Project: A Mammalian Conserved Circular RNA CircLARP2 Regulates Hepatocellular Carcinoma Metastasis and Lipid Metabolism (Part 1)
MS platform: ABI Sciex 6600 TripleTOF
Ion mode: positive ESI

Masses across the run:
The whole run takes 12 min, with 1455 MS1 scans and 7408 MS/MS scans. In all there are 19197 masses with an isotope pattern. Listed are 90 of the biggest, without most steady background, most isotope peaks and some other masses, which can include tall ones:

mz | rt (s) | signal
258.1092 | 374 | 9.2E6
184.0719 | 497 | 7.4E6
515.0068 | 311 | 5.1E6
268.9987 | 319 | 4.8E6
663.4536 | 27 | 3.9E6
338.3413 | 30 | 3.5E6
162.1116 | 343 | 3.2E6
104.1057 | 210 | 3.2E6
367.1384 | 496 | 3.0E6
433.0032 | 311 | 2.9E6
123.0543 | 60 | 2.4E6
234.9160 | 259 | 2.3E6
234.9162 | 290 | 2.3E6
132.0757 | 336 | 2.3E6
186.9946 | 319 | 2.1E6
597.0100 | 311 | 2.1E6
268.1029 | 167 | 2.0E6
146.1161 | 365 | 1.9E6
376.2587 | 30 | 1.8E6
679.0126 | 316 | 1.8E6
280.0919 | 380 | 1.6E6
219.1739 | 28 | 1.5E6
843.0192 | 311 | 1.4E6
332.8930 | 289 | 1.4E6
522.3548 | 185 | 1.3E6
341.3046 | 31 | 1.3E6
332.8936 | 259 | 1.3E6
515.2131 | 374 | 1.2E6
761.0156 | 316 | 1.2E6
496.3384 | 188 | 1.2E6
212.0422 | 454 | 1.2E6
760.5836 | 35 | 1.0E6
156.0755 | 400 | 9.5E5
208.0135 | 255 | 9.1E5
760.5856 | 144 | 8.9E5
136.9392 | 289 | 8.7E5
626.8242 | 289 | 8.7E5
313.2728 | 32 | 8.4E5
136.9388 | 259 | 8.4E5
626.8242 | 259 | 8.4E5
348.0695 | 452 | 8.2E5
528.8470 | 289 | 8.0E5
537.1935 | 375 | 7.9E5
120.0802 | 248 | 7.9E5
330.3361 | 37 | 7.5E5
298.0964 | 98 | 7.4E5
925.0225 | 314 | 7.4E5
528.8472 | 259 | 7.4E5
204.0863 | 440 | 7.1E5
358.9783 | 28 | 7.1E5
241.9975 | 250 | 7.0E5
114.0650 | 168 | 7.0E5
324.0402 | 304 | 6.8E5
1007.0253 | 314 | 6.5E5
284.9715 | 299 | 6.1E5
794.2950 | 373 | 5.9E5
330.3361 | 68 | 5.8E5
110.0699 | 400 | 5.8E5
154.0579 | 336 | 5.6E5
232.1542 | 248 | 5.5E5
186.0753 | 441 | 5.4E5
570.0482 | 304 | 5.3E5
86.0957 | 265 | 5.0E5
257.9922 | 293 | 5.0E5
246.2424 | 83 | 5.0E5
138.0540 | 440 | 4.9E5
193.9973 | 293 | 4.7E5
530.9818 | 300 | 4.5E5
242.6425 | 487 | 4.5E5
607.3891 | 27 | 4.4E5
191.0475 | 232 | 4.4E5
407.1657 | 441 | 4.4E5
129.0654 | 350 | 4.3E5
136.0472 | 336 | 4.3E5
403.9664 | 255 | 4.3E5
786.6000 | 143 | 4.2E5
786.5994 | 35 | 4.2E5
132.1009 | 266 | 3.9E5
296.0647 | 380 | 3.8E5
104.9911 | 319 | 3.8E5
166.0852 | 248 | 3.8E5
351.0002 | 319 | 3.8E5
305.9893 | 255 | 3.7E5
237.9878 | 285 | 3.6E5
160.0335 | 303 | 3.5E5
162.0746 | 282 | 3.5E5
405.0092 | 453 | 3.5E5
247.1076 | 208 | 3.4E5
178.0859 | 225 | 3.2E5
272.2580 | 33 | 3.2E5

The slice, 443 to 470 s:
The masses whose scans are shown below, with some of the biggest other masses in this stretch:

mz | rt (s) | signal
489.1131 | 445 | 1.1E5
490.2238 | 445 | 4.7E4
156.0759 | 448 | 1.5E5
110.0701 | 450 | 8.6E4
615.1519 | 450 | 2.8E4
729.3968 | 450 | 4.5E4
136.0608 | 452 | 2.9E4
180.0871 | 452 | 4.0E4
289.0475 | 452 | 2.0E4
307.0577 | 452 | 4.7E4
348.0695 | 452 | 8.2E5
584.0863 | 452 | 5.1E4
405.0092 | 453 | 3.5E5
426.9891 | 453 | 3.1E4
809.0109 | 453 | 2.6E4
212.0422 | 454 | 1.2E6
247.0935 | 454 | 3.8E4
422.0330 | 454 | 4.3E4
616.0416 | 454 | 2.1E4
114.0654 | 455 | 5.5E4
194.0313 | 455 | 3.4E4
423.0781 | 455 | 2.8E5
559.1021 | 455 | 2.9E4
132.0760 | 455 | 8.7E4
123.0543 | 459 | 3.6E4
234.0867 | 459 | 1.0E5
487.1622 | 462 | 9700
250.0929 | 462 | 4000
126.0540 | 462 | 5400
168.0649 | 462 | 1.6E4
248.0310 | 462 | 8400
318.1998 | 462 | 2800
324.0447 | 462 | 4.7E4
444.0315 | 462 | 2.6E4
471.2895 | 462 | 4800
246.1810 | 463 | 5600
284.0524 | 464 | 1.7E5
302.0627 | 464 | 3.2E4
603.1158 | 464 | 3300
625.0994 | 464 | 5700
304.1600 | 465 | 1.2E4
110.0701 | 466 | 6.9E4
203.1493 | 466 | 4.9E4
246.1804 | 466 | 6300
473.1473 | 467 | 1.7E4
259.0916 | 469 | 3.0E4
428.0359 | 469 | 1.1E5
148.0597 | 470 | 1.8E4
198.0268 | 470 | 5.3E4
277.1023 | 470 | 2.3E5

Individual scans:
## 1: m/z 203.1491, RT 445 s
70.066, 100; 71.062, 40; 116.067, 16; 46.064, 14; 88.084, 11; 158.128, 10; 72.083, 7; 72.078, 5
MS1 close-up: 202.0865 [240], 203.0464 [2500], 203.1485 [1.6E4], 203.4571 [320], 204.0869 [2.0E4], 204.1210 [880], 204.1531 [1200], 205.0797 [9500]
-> [M+H]+ of C8H18N4O2, probably Symmetric dimethylarginine, CN=C(NC)NCCCC(N)C(=O)O. Confidence 0.87. Class: Carboxylic acids and derivatives. This scan alone may not settle the call.
Ranked candidates for C8H18N4O2 [M+H]+: 87% Symmetric dimethylarginine, CN=C(NC)NCCCC(N)C(=O)O; 13% none of these
Peaks: 158.128: C7H16N3O+ loss of CH3NO; 70.066: C4H8N+ loss of C4H11N3O2; 46.064: C2H8N+ loss of C6H11N3O2

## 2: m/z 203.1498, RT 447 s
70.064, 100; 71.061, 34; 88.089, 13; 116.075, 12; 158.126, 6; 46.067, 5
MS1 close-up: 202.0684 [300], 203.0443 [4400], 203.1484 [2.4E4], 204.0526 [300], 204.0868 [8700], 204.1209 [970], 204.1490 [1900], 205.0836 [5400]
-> [M+H]+ of C8H18N4O2, probably Symmetric dimethylarginine, CN=C(NC)NCCCC(N)C(=O)O. This scan alone may not settle the call. Confidence 0.87.
Ranked candidates for C8H18N4O2 [M+H]+: 87% Symmetric dimethylarginine, CN=C(NC)NCCCC(N)C(=O)O; 13% none of these
Peaks: 71.061: C3H7N2+ loss of C5H12N2O2; 70.064: C4H8N+ loss of C4H11N3O2

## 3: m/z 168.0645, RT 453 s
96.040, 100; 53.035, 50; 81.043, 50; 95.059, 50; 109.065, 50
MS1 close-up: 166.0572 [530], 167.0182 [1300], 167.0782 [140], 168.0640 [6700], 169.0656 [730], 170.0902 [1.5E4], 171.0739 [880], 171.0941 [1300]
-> Ion formula probably C8H10NO3+. Another ion of the same compound would help confirm this.

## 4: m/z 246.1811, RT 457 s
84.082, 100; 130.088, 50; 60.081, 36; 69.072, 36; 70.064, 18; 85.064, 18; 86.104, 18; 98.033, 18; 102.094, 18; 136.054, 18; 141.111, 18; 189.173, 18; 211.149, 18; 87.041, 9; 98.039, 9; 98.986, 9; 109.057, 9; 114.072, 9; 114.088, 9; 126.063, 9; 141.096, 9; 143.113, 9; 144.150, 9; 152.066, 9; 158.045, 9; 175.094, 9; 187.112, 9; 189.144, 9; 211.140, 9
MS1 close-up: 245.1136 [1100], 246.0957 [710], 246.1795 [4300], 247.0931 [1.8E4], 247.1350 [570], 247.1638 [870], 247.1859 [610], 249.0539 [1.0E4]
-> Ion formula probably C11H24N3O3+.

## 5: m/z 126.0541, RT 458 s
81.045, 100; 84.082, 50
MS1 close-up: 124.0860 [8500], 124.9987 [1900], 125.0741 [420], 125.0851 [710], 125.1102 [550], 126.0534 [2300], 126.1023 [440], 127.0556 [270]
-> Ion formula C6H8NO2+; adduct and structure open. Possibly formed in the source. Much of the strong signal is not assigned to this ion.

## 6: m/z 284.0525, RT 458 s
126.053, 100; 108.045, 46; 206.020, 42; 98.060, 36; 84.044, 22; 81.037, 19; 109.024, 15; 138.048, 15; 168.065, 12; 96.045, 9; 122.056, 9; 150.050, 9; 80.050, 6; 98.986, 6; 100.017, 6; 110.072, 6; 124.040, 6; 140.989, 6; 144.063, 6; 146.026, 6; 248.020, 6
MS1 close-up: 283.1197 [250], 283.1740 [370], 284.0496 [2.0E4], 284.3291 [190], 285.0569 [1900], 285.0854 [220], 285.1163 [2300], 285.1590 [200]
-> Ion formula probably C8H15NO8P+. Confidence 0.82.
Peaks: 206.020: C6H9NO5P+ loss of C2H6O3; 126.053: C6H8NO2+ loss of C2H7O6P; 124.040: C6H6NO2+; 108.045: C6H6NO+; 98.060: C5H8NO+ loss of C3H7O7P; 96.045: C5H6NO+ loss of C3H9O7P; 84.044: C4H6NO+; 80.050: C5H6N+

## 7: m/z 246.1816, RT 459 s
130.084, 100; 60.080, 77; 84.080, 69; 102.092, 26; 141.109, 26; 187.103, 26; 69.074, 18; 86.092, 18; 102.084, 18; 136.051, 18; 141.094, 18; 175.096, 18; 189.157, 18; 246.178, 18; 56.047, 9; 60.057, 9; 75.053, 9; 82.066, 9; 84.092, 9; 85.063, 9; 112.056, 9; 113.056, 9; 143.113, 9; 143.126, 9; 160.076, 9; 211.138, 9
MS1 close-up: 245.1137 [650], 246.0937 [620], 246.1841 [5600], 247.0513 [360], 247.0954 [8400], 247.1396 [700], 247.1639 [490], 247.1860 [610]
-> Ion formula C11H24N3O3+; adduct and structure open. This scan alone may not settle the call.

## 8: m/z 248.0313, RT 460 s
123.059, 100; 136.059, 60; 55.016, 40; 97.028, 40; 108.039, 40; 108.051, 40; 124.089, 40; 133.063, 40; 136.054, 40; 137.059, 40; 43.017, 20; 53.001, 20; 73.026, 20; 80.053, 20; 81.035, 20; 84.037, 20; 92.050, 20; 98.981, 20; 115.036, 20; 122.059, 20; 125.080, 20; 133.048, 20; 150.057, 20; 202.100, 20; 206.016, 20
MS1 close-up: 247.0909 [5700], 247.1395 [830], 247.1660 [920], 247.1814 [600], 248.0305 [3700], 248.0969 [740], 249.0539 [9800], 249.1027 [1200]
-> Ion formula probably C8H11NO6P+. Another ion of the same compound would help confirm this. Much of the strong signal is not assigned to this ion.

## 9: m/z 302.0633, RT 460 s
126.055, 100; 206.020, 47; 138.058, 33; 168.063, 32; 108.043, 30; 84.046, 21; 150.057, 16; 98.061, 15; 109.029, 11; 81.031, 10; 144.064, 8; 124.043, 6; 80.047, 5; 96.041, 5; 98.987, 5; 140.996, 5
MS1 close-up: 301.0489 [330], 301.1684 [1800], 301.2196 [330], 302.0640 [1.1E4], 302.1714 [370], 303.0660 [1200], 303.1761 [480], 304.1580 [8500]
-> [M+H]+ of C8H16NO9P, probably N-Acetyl-D-Glucosamine 6-Phosphate, CC(=O)NC1C(O)OC(COP(=O)(O)O)C(O)C1O. Confidence 0.71.
Ranked candidates for C8H16NO9P [M+H]+: 71% N-Acetyl-D-Glucosamine 6-Phosphate, CC(=O)NC1C(O)OC(COP(=O)(O)O)C(O)C1O; 3% CC(=O)NC(C=O)C(O)C(O)C(O)COP(=O)(O)O; 26% none of these
Peaks: 206.020: C6H9NO5P+; 144.064: C6H10NO3+ loss of C2H7O6P; 140.996: C2H6O5P+ loss of C6H11NO4; 126.055: C6H8NO2+; 109.029: C6H5O2+; 108.043: C6H6NO+; 98.061: C5H8NO+; 84.046: C4H6NO+

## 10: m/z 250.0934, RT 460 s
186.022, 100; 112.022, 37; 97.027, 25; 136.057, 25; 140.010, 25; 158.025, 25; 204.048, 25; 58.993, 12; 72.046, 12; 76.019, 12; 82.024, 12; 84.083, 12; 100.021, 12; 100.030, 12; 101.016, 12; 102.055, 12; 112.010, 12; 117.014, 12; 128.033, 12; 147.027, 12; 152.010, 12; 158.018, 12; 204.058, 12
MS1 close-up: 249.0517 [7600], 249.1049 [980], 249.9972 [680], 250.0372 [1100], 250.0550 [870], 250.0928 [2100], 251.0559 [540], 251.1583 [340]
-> Ion formula C10H12N5O3+; adduct and structure open. Possibly formed in the source. Much of the strong signal is not assigned to this ion. The spectrum may be mixed.

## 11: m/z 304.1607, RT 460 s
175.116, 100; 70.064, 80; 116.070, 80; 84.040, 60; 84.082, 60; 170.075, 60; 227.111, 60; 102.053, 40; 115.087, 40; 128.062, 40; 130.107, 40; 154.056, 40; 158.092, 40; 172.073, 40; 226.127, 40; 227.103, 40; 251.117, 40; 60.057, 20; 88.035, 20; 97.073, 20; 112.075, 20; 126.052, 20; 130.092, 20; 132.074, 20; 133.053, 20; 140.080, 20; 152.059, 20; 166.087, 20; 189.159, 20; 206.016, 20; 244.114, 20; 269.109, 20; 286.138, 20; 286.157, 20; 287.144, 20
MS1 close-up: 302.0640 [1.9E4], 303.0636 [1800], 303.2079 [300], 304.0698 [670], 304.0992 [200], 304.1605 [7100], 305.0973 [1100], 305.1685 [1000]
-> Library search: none. Formula: undetermined. Fragments with one fitting formula: 116.070 C5H10NO2+, 115.087 C5H11N2O+, 84.082 C5H10N+, 70.064 C4H8N+.

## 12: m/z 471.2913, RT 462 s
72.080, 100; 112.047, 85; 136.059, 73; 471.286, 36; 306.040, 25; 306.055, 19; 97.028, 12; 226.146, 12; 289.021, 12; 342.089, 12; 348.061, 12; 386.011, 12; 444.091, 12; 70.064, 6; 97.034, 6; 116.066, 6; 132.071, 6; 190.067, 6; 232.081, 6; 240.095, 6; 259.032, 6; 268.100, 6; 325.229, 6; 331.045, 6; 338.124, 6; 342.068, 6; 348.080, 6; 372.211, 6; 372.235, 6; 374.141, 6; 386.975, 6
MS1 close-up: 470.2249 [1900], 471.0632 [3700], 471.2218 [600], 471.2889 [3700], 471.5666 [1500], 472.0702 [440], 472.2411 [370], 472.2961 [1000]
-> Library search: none. Formula: undetermined. Fragments with one fitting formula: 72.080 C4H10N+, 70.064 C4H8N+. The spectrum may be mixed.

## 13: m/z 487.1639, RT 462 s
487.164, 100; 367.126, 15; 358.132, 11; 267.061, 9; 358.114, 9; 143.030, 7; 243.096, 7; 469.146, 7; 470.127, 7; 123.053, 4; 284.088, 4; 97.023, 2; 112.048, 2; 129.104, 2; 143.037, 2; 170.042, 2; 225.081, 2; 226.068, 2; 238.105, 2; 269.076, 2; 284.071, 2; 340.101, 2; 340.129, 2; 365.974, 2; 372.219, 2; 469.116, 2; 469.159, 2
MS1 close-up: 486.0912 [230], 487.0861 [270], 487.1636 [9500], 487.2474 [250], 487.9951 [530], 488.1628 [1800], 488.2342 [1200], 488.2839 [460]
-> Likely formula C17H28N4O11 ([M+Na]+, ion C17H28N4NaO11+). Another ion of the same compound would help confirm this. Confidence 0.91.
Peaks: 487.164: precursor; 358.132: C12H24NO11+ loss of C5H4N3Na; 358.114: C15H20NO9+ loss of C2H8N3NaO2; 340.129: C9H23N3NaO9+ loss of C8H5NO2; 225.081: C5H13N4O6+; 123.053: C4H8N2NaO+

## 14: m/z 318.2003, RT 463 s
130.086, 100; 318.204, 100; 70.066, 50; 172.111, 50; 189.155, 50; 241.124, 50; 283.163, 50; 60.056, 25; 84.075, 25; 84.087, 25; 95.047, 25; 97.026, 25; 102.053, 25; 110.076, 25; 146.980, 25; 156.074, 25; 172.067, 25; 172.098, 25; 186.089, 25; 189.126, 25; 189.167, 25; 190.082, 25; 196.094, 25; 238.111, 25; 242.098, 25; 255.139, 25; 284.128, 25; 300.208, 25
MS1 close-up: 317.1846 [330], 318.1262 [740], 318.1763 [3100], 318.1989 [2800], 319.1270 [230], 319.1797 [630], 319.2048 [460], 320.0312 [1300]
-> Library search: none. Formula: undetermined. Precursor loses H2O + NH3 to 283.163. Fragments with one fitting formula: 70.066 C4H8N+. The spectrum may be mixed.

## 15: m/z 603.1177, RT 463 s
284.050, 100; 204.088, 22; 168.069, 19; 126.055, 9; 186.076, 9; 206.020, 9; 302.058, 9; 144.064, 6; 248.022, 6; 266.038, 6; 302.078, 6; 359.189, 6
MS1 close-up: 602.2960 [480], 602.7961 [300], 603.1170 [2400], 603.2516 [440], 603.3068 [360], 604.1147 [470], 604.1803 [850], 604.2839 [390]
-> Ion formula C16H33N2O18P2+; adduct and structure open. Another ion of the same compound would help confirm this. The spectrum may be mixed.

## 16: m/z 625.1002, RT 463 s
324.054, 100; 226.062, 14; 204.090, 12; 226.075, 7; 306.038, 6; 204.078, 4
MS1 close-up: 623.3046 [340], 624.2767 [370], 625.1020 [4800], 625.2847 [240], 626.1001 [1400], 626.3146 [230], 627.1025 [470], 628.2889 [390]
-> [2M+Na]+ of C8H16NO9P; best candidate, uncertain: N-Acetyl-D-Glucosamine 6-Phosphate, CC(=O)NC1C(O)OC(COP(=O)(O)O)C(O)C1O. Another ion of the same compound would help confirm this. Confidence 0.67.

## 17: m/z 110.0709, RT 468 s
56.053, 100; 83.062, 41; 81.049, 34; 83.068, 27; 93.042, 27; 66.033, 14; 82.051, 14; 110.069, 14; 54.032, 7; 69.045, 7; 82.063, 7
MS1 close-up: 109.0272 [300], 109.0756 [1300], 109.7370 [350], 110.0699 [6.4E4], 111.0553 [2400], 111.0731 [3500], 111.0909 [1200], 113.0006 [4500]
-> Likely formula C5H7N3 ([M+H]+, ion C5H8N3+). Much of the strong signal is not assigned to this ion.

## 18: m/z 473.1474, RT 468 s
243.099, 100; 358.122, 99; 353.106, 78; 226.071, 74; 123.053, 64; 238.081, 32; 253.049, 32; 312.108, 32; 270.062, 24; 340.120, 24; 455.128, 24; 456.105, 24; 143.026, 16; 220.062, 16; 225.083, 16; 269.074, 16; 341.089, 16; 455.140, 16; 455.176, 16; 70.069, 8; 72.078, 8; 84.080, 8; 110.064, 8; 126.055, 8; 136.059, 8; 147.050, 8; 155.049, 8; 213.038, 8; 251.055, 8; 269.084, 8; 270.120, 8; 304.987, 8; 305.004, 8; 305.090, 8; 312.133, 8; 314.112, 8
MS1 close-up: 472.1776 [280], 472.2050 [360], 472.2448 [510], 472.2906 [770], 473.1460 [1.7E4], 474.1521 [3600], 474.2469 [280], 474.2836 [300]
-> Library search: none. Formula: undetermined. Precursor loses H2O to 455.140. Fragments with one fitting formula: 84.080 C5H10N+.

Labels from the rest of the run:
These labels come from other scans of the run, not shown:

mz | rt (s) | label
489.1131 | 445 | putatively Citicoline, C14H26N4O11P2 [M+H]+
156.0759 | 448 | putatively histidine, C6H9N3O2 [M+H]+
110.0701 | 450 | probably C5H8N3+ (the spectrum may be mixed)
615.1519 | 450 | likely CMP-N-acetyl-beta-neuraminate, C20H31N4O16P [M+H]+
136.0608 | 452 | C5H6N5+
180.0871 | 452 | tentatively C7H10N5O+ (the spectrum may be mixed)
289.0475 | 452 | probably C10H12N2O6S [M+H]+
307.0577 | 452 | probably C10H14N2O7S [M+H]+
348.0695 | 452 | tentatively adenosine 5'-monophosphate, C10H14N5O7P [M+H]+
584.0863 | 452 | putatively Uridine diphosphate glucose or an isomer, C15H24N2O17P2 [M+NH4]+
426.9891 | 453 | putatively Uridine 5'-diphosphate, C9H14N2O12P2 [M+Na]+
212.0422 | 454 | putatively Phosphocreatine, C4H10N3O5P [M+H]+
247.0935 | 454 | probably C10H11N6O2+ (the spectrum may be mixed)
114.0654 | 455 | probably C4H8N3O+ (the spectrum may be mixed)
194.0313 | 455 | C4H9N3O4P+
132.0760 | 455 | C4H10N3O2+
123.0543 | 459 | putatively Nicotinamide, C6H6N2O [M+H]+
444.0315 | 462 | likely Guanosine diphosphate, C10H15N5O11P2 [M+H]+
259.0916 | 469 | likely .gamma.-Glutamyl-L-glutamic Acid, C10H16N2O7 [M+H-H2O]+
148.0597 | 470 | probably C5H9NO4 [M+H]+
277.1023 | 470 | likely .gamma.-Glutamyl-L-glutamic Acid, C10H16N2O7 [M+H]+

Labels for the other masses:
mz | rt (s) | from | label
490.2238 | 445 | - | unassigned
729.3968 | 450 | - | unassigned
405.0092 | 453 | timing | probably [M+H]+ of the molecule that gives 426.9891 (putatively Uridine 5'-diphosphate)
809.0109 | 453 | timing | probably [2M+H]+ of the molecule that gives 426.9891 (putatively Uridine 5'-diphosphate)
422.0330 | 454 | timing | probably [M+NH4]+ of the molecule that gives 426.9891 (putatively Uridine 5'-diphosphate)
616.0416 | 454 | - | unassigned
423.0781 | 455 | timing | probably [2M+H]+ of the molecule that gives 212.0422 (putatively Phosphocreatine)
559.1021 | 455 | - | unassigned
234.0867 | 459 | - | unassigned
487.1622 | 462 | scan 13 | probably C17H28N4O11 [M+Na]+
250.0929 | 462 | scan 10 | probably C10H12N5O3+ (the spectrum may be mixed)
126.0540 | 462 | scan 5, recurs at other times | probably C6H8NO2+ (the spectrum may be mixed) (perhaps background, or a peak's tail)
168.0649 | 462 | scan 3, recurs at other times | tentatively C8H10NO3+ (perhaps background, or a peak's tail)
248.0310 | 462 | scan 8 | tentatively C8H11NO6P+ (the spectrum may be mixed)
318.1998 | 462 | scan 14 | unassigned
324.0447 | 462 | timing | probably [M+Na]+ of the molecule that gives 302.0627 (likely N-Acetyl-D-Glucosamine 6-Phosphate)
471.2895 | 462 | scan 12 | unassigned
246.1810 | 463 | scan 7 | probably C11H24N3O3+
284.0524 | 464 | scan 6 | tentatively C8H15NO8P+
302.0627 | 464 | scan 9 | likely N-Acetyl-D-Glucosamine 6-Phosphate, C8H16NO9P [M+H]+
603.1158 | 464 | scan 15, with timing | probably [2M+H]+ of the molecule that gives 625.0994 (tentatively N-Acetyl-D-Glucosamine 6-Phosphate)
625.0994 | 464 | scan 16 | tentatively N-Acetyl-D-Glucosamine 6-Phosphate, C8H16NO9P [2M+Na]+
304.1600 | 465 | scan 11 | unassigned
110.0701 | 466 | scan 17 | probably C5H7N3 [M+H]+ (the spectrum may be mixed)
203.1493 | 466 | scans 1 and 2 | likely Symmetric dimethylarginine, C8H18N4O2 [M+H]+
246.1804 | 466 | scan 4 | tentatively C11H24N3O3+
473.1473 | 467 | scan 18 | unassigned
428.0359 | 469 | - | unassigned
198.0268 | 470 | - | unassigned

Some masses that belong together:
- At 453 s, 4 masses probably come from one molecule, putatively Uridine 5'-diphosphate (C9H14N2O12P2): 426.9891 [M+Na]+, 405.0092 [M+H]+, 422.0330 [M+NH4]+ and 809.0109 [2M+H]+.
- At 454 s, 2 masses probably come from one molecule, putatively Phosphocreatine (C4H10N3O5P): 212.0422 [M+H]+ and 423.0781 [2M+H]+.
- At 464 s, 2 masses probably come from one molecule, likely N-Acetyl-D-Glucosamine 6-Phosphate (C8H16NO9P): 302.0627 [M+H]+ and 324.0447 [M+Na]+.
- At 464 s, 2 masses probably come from one molecule, tentatively N-Acetyl-D-Glucosamine 6-Phosphate (C8H16NO9P): 625.0994 [2M+Na]+ and 603.1158 [2M+H]+.